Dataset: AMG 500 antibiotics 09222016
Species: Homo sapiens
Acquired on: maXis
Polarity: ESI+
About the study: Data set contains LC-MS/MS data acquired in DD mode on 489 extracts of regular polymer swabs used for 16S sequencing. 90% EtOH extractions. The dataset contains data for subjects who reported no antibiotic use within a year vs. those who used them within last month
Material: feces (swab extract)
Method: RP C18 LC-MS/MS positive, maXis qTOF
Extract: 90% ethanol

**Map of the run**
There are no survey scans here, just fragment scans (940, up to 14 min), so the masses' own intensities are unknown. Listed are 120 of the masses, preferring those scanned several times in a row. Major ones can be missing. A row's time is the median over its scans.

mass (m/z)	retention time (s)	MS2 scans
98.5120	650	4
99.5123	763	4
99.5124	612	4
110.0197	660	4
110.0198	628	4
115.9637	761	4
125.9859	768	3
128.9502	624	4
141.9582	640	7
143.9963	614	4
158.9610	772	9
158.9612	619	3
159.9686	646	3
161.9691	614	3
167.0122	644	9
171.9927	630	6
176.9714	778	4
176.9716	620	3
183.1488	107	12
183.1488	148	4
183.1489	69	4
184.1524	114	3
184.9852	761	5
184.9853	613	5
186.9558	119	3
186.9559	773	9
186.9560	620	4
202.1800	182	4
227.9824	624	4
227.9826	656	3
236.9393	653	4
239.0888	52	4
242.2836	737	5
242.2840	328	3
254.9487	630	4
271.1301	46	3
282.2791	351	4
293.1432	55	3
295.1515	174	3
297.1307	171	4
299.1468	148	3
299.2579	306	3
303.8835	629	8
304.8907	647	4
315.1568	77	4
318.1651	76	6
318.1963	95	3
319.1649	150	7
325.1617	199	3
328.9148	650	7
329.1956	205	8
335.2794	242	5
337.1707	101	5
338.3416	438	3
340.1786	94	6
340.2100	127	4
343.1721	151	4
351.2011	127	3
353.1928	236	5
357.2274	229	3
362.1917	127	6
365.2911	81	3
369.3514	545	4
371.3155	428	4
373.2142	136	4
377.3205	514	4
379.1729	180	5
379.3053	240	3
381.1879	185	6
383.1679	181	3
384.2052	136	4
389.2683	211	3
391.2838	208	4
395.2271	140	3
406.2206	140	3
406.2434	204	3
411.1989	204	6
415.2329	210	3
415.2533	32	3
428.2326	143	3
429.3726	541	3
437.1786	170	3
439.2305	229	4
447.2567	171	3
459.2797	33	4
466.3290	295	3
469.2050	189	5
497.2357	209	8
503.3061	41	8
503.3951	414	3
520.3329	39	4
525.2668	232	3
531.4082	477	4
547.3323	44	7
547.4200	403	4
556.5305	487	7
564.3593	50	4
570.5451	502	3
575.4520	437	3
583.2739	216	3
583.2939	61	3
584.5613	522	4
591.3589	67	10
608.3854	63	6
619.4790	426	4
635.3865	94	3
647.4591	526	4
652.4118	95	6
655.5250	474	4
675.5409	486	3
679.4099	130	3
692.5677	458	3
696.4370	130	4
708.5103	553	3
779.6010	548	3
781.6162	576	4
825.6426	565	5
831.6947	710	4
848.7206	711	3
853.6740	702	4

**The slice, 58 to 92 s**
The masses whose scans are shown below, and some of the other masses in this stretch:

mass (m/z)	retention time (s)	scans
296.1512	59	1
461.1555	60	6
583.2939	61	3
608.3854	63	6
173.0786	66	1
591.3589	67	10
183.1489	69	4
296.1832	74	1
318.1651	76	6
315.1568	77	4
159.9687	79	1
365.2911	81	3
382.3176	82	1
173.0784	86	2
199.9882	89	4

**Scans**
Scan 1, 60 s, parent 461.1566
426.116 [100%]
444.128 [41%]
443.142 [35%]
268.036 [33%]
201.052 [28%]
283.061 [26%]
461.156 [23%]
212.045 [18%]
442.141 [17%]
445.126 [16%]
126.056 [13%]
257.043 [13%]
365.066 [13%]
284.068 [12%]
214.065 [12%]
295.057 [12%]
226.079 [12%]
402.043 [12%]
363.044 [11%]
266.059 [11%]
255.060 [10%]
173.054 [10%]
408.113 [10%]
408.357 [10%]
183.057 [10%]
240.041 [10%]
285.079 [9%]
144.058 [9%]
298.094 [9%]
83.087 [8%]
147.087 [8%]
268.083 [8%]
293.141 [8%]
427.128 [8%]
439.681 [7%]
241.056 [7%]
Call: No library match. No confident formula. Precursor loses NH3 to 444.128, H2O to 443.142, H2O + NH3 to 426.116.

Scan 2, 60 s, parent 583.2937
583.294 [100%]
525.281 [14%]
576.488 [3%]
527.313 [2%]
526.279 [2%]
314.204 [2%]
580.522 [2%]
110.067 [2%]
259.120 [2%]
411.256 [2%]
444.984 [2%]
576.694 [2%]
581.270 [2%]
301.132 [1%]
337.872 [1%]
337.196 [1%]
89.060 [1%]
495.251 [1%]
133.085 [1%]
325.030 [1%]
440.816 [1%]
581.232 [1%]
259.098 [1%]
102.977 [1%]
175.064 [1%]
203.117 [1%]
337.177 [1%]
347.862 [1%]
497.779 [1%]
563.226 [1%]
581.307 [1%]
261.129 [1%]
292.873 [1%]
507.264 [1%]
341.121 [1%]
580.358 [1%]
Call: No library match. No confident formula.

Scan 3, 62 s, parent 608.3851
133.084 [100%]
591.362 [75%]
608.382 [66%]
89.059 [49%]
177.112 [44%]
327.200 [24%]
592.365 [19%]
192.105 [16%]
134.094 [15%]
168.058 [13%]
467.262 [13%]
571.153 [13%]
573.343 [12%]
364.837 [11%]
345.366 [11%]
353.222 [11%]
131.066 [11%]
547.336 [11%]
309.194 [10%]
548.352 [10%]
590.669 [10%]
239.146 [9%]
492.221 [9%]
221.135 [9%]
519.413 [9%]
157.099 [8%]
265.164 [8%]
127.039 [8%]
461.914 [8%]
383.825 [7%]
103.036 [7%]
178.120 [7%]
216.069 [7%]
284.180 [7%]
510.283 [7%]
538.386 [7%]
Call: Ion formula C26H58NO14+; adduct and structure open. This scan alone may not settle the call.

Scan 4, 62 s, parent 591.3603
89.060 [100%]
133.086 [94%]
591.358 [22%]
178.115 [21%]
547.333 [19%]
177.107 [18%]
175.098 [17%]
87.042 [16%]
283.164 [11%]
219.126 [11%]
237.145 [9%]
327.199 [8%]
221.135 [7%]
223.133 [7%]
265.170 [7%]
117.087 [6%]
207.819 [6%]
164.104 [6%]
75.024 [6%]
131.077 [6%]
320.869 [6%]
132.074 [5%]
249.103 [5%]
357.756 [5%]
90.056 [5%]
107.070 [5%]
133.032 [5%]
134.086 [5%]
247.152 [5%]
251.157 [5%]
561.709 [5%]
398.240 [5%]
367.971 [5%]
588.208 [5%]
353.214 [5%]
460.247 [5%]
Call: Likely HO-PEG13-OH, OCCOCCOCCOCCOCCOCCOCCOCCOCCOCCOCCOCCOCCO (C26H54O14, [M+H]+). Likely class: Organooxygen compounds.
Ranked candidates for C26H54O14 [M+H]+: HO-PEG13-OH, OCCOCCOCCOCCOCCOCCOCCOCCOCCOCCOCCOCCOCCO 83%; other 17%

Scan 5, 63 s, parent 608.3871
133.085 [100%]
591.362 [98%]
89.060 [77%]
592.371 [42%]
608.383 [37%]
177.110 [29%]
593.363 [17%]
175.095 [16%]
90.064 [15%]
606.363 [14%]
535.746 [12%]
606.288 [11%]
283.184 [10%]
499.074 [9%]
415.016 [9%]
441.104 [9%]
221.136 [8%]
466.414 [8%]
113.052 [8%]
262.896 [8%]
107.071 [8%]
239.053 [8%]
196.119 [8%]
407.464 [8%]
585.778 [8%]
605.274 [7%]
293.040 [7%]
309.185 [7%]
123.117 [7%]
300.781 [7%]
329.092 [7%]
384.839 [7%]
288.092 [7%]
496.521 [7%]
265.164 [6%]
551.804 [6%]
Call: Elutes with scan 4, and the two masses fit one molecule, C26H54O14, as [M+H]+ there and [M+NH4]+ here. C26H54O14, seen as [M+NH4]+; assigned to HO-PEG13-OH, OCCOCCOCCOCCOCCOCCOCCOCCOCCOCCOCCOCCOCCO.

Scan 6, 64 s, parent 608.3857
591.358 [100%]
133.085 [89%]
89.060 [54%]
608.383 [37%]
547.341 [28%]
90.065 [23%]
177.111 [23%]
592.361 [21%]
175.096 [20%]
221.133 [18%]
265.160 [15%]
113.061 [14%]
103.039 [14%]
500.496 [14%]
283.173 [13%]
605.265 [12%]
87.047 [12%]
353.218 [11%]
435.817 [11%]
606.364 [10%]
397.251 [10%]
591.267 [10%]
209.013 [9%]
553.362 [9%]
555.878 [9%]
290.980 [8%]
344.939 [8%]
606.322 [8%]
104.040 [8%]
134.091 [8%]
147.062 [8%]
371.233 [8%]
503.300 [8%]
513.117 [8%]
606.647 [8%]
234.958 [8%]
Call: Elutes with scan 4, and together they fit one molecule, C26H54O14, as [M+H]+ there and [M+NH4]+ here. C26H54O14, seen as [M+NH4]+; assigned to HO-PEG13-OH, OCCOCCOCCOCCOCCOCCOCCOCCOCCOCCOCCOCCOCCO. This scan alone may not settle the call.
Ranked candidates for C26H54O14 [M+NH4]+: HO-PEG13-OH, OCCOCCOCCOCCOCCOCCOCCOCCOCCOCCOCCOCCOCCO 93%; other 7%

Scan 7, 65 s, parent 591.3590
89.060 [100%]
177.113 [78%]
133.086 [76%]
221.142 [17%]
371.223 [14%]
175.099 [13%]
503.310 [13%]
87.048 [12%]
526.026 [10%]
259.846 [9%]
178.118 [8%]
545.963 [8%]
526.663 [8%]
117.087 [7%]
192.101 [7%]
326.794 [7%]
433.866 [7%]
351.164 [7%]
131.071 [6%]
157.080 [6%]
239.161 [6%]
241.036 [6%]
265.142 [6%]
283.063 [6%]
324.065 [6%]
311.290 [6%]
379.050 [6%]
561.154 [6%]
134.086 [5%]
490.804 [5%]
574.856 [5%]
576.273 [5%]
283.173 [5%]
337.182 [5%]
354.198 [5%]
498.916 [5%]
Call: Likely HO-PEG13-OH, OCCOCCOCCOCCOCCOCCOCCOCCOCCOCCOCCOCCOCCO (C26H54O14, [M+H]+). This scan alone may not settle the call.
Ranked candidates for C26H54O14 [M+H]+: HO-PEG13-OH, OCCOCCOCCOCCOCCOCCOCCOCCOCCOCCOCCOCCOCCO 75%; other 25%

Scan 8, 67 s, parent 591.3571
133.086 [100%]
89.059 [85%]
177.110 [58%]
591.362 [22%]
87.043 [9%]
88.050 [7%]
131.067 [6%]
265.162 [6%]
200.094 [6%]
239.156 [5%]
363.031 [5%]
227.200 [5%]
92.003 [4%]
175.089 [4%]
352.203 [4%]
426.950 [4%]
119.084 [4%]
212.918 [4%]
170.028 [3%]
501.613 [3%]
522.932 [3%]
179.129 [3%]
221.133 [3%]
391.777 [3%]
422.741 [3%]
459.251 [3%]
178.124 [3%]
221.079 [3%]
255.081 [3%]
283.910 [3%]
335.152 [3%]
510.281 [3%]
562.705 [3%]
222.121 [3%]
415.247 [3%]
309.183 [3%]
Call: Likely HO-PEG13-OH, OCCOCCOCCOCCOCCOCCOCCOCCOCCOCCOCCOCCOCCO (C26H54O14, [M+H]+). This scan alone may not settle the call.
Ranked candidates for C26H54O14 [M+H]+: HO-PEG13-OH, OCCOCCOCCOCCOCCOCCOCCOCCOCCOCCOCCOCCOCCO 76%; other 24%

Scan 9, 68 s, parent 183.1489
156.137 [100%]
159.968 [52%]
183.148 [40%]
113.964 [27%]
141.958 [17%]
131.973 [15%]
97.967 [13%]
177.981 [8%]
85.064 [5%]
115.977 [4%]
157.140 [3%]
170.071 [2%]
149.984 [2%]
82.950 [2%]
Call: Likely formula C10H18N2O ([M+H]+, ion C10H19N2O+).

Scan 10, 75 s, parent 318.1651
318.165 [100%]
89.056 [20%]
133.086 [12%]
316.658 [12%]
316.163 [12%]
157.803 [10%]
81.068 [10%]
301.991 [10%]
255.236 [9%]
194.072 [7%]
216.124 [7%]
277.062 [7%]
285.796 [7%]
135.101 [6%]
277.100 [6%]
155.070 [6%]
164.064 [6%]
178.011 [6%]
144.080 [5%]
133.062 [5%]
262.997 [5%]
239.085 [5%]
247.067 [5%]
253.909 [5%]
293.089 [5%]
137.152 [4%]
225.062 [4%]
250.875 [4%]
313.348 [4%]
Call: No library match. No confident formula.

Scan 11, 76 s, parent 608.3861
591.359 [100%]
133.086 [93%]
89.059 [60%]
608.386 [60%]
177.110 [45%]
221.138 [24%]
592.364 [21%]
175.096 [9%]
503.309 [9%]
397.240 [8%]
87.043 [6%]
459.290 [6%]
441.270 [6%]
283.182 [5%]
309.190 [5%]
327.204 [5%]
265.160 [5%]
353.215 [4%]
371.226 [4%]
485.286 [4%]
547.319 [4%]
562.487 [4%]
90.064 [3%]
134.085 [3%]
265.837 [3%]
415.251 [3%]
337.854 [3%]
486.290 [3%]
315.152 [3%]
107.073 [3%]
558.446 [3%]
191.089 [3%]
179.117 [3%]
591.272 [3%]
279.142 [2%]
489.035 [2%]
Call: This mass peaks at the same time as that of scan 4, and the two masses fit one molecule, C26H54O14, as [M+H]+ there and [M+NH4]+ here. Likely HO-PEG13-OH, OCCOCCOCCOCCOCCOCCOCCOCCOCCOCCOCCOCCOCCO (C26H54O14, [M+NH4]+).
Ranked candidates for C26H54O14 [M+NH4]+: HO-PEG13-OH, OCCOCCOCCOCCOCCOCCOCCOCCOCCOCCOCCOCCOCCO 84%; other 16%

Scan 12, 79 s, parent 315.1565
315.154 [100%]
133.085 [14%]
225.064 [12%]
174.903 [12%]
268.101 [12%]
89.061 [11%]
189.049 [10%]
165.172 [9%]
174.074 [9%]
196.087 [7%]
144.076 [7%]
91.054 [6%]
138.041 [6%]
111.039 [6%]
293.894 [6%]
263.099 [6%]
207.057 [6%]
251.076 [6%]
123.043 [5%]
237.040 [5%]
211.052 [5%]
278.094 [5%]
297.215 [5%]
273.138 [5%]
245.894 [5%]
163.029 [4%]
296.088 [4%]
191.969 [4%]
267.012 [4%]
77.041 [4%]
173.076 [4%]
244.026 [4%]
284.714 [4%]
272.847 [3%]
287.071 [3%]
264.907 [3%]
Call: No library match. No confident formula.

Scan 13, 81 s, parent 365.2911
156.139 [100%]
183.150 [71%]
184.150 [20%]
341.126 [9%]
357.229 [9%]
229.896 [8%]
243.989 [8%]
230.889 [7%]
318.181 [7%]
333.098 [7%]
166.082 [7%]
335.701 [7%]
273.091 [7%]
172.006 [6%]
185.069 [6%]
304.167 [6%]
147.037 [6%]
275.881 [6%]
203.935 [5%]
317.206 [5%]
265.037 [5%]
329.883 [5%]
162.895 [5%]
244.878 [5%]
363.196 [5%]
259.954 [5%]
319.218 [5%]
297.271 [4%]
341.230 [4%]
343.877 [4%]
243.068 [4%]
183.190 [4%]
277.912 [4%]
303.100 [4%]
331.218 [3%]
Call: Ion formula C20H37N4O2+; adduct and structure open. This scan alone may not settle the call.

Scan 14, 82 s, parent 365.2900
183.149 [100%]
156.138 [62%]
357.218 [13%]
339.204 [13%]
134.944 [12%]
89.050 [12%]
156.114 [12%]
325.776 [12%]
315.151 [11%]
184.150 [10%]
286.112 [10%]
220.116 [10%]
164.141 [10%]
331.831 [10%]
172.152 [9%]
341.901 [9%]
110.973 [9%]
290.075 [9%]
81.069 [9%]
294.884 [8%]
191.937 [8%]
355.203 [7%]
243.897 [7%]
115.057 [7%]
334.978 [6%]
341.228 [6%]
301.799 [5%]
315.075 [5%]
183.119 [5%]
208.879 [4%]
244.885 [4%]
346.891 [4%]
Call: Ion formula C20H37N4O2+; adduct and structure open. This scan alone may not settle the call.

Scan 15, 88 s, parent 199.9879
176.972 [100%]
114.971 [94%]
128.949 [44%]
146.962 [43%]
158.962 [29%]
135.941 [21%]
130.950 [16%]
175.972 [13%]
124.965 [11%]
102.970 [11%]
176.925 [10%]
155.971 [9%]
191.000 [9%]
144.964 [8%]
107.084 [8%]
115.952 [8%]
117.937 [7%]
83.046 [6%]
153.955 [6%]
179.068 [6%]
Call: Reads as inorganic or metal-containing ion.

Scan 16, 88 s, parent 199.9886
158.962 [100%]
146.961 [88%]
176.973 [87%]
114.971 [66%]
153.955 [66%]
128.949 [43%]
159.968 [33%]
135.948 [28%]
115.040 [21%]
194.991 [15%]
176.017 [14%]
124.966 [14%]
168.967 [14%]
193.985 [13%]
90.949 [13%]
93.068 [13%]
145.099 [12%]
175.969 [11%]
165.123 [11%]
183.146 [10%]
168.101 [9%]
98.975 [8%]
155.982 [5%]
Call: Reads as inorganic or metal-containing ion.

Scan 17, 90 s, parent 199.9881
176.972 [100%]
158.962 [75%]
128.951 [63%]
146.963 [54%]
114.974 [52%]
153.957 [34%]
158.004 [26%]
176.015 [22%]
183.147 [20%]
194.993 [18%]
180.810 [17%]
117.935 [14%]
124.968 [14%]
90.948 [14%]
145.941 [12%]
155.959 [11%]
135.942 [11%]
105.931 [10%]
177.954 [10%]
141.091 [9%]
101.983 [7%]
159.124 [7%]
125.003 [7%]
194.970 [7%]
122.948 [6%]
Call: Reads as inorganic or metal-containing ion.

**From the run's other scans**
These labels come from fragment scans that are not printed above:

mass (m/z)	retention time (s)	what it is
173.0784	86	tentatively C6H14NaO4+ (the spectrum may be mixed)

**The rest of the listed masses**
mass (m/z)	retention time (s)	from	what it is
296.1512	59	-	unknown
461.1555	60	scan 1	unknown
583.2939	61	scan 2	unknown
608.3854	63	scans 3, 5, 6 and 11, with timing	probably [M+NH4]+ of the molecule that gives 591.3589 (likely HO-PEG13-OH), usually a lab contaminant
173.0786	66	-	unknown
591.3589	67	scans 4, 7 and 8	likely HO-PEG13-OH, C26H54O14 [M+H]+, usually a lab contaminant
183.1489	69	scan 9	probably C10H18N2O [M+H]+
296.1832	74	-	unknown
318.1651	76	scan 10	unknown
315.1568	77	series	probably a PEG-type polymer or detergent, in a series 44.026 Da apart in neutral mass
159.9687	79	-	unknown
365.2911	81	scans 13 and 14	probably C20H37N4O2+
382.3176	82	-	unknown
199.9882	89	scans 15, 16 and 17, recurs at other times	probably an inorganic or metal-containing ion (perhaps background, or a peak's tail)

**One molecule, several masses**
- At 67 s, 2 masses probably come from one molecule, likely HO-PEG13-OH (C26H54O14), usually a lab contaminant: 591.3589 [M+H]+ and 608.3854 [M+NH4]+.